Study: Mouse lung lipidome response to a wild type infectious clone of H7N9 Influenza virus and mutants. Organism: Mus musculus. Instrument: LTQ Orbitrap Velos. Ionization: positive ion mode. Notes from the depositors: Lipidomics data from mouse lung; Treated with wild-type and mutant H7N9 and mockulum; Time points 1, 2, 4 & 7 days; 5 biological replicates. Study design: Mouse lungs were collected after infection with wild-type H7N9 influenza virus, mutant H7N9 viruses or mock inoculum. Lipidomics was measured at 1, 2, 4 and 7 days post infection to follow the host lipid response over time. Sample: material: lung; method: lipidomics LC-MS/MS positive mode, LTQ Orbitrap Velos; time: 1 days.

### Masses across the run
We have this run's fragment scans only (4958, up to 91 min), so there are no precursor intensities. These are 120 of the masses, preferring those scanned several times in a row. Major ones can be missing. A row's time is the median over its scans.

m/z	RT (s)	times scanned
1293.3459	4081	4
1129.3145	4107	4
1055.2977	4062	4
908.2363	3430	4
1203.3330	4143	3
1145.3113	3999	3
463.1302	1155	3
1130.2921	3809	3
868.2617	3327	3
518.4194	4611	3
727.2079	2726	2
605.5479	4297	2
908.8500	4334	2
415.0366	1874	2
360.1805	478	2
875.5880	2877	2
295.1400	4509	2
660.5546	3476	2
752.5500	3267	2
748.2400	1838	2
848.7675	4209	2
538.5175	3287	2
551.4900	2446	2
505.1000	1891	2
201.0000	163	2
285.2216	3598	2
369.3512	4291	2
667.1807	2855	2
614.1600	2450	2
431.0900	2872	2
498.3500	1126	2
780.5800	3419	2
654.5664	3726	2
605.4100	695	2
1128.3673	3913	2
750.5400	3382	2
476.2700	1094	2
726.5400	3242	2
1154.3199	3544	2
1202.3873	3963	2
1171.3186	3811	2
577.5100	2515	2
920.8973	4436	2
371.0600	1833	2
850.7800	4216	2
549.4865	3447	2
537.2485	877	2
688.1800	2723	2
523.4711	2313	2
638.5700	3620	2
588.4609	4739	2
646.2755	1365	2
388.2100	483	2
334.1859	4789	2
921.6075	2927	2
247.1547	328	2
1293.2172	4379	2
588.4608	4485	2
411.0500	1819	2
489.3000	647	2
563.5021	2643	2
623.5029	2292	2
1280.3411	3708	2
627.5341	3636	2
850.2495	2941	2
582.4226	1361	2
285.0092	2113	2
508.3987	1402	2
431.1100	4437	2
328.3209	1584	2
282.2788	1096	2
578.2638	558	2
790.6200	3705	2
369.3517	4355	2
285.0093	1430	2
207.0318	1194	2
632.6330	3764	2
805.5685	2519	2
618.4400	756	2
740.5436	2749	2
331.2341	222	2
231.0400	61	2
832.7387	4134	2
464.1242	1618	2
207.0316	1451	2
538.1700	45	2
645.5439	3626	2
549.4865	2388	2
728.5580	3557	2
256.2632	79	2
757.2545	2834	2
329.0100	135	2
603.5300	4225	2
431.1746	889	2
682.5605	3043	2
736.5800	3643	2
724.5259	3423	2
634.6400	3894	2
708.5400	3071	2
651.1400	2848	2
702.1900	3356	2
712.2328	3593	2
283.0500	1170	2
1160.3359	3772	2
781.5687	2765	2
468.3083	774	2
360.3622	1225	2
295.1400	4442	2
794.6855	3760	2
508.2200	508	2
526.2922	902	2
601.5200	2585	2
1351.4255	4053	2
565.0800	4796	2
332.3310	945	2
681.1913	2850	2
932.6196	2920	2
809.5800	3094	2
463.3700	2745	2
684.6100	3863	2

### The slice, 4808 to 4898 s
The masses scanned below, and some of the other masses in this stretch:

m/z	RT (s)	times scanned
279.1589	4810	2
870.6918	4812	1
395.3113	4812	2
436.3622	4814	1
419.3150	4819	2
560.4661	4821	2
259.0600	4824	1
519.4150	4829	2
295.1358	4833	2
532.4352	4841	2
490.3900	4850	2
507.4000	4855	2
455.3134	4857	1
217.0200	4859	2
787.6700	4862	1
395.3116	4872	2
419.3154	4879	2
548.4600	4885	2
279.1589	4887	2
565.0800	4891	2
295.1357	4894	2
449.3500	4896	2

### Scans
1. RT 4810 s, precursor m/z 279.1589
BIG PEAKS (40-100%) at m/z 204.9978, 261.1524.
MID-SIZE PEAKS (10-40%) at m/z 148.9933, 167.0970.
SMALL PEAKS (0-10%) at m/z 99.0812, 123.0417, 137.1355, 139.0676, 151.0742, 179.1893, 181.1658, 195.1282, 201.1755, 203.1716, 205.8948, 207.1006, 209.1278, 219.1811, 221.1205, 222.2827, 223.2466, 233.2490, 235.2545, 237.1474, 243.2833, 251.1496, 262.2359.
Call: Composition C16H23O4+; not identified further. A better scan would help confirm this. Much of the strong signal is not assigned to this ion.

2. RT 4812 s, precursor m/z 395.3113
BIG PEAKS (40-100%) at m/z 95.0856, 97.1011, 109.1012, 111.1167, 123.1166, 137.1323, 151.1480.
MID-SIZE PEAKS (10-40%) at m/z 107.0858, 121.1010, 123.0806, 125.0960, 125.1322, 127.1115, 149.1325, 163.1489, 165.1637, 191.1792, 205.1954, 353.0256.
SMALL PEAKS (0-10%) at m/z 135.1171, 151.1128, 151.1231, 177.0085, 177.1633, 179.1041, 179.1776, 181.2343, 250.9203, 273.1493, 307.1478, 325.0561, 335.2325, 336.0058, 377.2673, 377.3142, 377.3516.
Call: Fragments with one fitting formula: 123.1166 C9H15+, 111.1167 C8H15+, 109.1012 C8H13+, 97.1011 C7H13+, 95.0856 C7H11+. No confident formula. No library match.

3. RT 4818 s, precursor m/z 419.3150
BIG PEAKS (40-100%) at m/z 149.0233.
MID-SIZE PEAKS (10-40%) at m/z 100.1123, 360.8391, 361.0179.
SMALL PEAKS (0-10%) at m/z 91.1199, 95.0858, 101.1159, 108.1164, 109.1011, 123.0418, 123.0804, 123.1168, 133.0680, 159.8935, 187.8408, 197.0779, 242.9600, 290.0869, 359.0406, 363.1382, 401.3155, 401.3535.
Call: Ion formula probably C26H43O4+. The call may need more than this one scan. (p = 0.75)

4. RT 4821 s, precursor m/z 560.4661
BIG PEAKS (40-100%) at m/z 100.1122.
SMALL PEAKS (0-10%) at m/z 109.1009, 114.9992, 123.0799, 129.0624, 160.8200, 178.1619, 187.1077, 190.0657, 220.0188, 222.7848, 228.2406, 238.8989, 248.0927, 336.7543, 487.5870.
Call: Ion formula probably C35H62NO4+. A better scan would help confirm this. (p = 0.82)

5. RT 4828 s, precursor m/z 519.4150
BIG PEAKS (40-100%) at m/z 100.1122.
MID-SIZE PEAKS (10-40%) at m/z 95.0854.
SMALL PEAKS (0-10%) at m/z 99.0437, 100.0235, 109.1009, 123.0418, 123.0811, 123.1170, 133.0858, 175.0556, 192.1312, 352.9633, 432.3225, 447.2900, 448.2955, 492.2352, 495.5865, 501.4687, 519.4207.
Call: Fragments with one fitting formula: 133.0858 C6H13O3+, 123.1170 C9H15+, 109.1009 C8H13+, 100.1122 C6H14N+, 95.0854 C7H11+. Tentative formulas, best first: C31H55N2O4+ 0.58. Top candidate: [M+H]+ of C31H54N2O4. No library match.

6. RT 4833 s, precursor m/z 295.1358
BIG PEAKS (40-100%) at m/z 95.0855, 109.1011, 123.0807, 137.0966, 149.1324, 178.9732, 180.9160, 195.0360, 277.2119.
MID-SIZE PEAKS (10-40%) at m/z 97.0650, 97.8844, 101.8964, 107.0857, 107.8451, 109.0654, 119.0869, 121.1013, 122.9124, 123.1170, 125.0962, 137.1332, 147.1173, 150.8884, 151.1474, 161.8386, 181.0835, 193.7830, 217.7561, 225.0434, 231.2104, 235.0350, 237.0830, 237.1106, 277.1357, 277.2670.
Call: Fragments with one fitting formula: 149.1324 C11H17+, 137.0966 C9H13O+, 123.0807 C8H11O+, 109.1011 C8H13+, 95.0855 C7H11+. No confident formula. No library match.

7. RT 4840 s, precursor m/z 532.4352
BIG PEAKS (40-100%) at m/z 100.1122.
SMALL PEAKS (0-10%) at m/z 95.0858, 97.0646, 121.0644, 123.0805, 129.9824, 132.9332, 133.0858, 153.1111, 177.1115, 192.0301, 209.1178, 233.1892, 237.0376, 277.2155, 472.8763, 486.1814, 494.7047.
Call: Ion formula probably C33H58NO4+. A better scan would help confirm this. (p = 0.78)

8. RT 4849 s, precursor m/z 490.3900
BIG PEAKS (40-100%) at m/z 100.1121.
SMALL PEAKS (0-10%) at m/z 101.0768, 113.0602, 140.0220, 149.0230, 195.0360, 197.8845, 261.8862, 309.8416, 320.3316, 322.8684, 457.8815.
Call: Ion formula probably C30H52NO4+. A better scan would help confirm this. (p = 0.73)

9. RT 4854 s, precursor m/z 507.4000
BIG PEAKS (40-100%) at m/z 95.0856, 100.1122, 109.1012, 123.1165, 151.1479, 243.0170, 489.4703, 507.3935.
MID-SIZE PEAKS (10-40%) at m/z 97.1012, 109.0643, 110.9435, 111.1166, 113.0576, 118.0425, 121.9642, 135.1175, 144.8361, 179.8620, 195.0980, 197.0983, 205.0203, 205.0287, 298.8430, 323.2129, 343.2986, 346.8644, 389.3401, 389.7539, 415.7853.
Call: Fragments with one fitting formula: 151.1479 C11H19+, 123.1165 C9H15+, 109.1012 C8H13+, 100.1122 C6H14N+, 95.0856 C7H11+. No confident formula. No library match.

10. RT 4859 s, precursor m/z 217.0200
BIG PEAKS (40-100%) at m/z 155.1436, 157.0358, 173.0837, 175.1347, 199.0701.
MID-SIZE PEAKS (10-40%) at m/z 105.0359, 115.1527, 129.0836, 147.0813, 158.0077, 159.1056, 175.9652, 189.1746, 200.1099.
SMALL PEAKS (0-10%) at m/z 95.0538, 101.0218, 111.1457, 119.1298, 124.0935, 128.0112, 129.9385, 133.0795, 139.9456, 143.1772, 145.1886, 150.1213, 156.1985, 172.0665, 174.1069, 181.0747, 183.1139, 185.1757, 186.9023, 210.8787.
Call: No confident formula. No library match.

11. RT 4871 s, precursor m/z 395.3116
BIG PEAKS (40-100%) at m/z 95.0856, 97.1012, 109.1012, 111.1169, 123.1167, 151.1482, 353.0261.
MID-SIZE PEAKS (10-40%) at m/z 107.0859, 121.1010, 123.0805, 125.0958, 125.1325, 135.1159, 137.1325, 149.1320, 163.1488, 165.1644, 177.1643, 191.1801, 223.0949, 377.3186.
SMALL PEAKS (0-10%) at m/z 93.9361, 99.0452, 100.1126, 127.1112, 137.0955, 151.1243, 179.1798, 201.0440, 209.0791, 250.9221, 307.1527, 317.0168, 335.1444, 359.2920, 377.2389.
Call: Fragments with one fitting formula: 123.1167 C9H15+, 111.1169 C8H15+, 109.1012 C8H13+, 97.1012 C7H13+, 95.0856 C7H11+. No confident formula. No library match.

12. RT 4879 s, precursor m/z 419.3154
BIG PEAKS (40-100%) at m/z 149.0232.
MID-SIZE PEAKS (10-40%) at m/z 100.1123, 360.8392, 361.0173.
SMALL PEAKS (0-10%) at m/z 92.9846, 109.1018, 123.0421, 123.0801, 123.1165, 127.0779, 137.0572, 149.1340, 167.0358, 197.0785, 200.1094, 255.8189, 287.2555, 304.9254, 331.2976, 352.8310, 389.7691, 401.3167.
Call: Fragments: 149.0232 C8H5O3+, 123.1165 C9H15+, 123.0801 C8H11O+. Tentatively Diisononyl phthalate, CC(C)CCCCCCOC(=O)c1ccccc1C(=O)OCCCCCCC(C)C or a related isomer (C26H42O4, [M+H]+). (p = 0.55).
Possible structures for C26H42O4 [M+H]+ (probability):
Diisononyl phthalate, CC(C)CCCCCCOC(=O)c1ccccc1C(=O)OCCCCCCC(C)C (49%)
not listed (51%)

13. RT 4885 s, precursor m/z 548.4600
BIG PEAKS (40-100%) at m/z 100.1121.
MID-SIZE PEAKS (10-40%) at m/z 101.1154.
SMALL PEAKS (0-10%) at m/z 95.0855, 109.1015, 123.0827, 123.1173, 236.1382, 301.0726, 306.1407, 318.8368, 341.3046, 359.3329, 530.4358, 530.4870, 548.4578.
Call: Fragments with one fitting formula: 100.1121 C6H14N+, 95.0855 C7H11+. No confident formula. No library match.

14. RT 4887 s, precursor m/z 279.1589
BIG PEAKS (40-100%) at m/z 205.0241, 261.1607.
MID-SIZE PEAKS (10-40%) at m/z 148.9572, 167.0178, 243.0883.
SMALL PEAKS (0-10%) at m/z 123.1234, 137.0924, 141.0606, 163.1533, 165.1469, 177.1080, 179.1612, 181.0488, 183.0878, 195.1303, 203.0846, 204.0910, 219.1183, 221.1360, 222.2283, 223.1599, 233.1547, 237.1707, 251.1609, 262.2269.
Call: Composition C16H23O4+; not identified further. A better scan would help confirm this. Much of the strong signal is not assigned to this ion.

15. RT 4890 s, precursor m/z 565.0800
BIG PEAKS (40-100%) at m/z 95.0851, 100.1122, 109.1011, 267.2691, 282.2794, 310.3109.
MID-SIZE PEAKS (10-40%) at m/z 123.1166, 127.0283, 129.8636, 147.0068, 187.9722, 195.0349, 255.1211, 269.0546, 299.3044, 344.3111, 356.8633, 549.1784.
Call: Fragments with one fitting formula: 123.1166 C9H15+, 109.1011 C8H13+, 100.1122 C6H14N+, 95.0851 C7H11+. No confident formula. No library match.

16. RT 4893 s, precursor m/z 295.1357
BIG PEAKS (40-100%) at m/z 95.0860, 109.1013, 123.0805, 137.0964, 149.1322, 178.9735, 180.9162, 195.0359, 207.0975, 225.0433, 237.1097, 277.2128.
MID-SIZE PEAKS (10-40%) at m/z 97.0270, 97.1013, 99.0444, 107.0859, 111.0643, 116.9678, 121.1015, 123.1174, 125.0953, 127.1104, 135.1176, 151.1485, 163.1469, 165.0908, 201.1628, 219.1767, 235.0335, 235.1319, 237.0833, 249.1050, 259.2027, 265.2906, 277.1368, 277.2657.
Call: Fragments with one fitting formula: 149.1322 C11H17+, 137.0964 C9H13O+, 123.0805 C8H11O+, 109.1013 C8H13+, 95.0860 C7H11+. No confident formula. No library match.

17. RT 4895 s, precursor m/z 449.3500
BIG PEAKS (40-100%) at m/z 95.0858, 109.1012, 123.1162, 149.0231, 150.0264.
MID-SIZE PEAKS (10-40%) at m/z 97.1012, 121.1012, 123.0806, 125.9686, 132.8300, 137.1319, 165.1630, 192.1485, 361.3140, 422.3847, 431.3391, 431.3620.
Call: Precursor loses H2O to 431.3391. Fragments with one fitting formula: 165.1630 C12H21+, 123.1162 C9H15+, 123.0806 C8H11O+, 109.1012 C8H13+, 95.0858 C7H11+. No confident formula. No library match.

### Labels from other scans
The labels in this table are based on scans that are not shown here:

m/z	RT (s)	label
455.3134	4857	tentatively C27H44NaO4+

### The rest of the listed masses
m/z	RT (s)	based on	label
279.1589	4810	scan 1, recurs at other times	probably C16H23O4+ (the spectrum may be mixed) (perhaps background, or a peak's tail)
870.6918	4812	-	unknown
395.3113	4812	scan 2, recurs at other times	unknown (perhaps background, or a peak's tail)
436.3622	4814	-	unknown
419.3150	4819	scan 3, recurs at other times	tentatively C26H43O4+ (perhaps background, or a peak's tail)
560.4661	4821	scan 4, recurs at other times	tentatively C35H62NO4+ (perhaps background, or a peak's tail)
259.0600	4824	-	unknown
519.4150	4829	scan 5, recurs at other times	unknown (perhaps background, or a peak's tail)
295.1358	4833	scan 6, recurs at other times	unknown (perhaps background, or a peak's tail)
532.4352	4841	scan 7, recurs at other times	tentatively C33H58NO4+ (perhaps background, or a peak's tail)
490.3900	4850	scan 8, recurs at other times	tentatively C30H52NO4+ (perhaps background, or a peak's tail)
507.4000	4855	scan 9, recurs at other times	unknown (perhaps background, or a peak's tail)
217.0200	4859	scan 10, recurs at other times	unknown (perhaps background, or a peak's tail)
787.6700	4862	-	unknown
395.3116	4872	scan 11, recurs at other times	unknown (perhaps background, or a peak's tail)
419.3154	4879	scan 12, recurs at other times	tentatively Diisononyl phthalate or an isomer, C26H42O4 [M+H]+, usually a lab contaminant (perhaps background, or a peak's tail)
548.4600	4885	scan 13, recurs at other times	unknown (perhaps background, or a peak's tail)
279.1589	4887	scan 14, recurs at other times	probably C16H23O4+ (the spectrum may be mixed) (perhaps background, or a peak's tail)
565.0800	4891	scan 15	unknown
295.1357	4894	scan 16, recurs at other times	unknown (perhaps background, or a peak's tail)
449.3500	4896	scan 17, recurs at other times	unknown (perhaps background, or a peak's tail)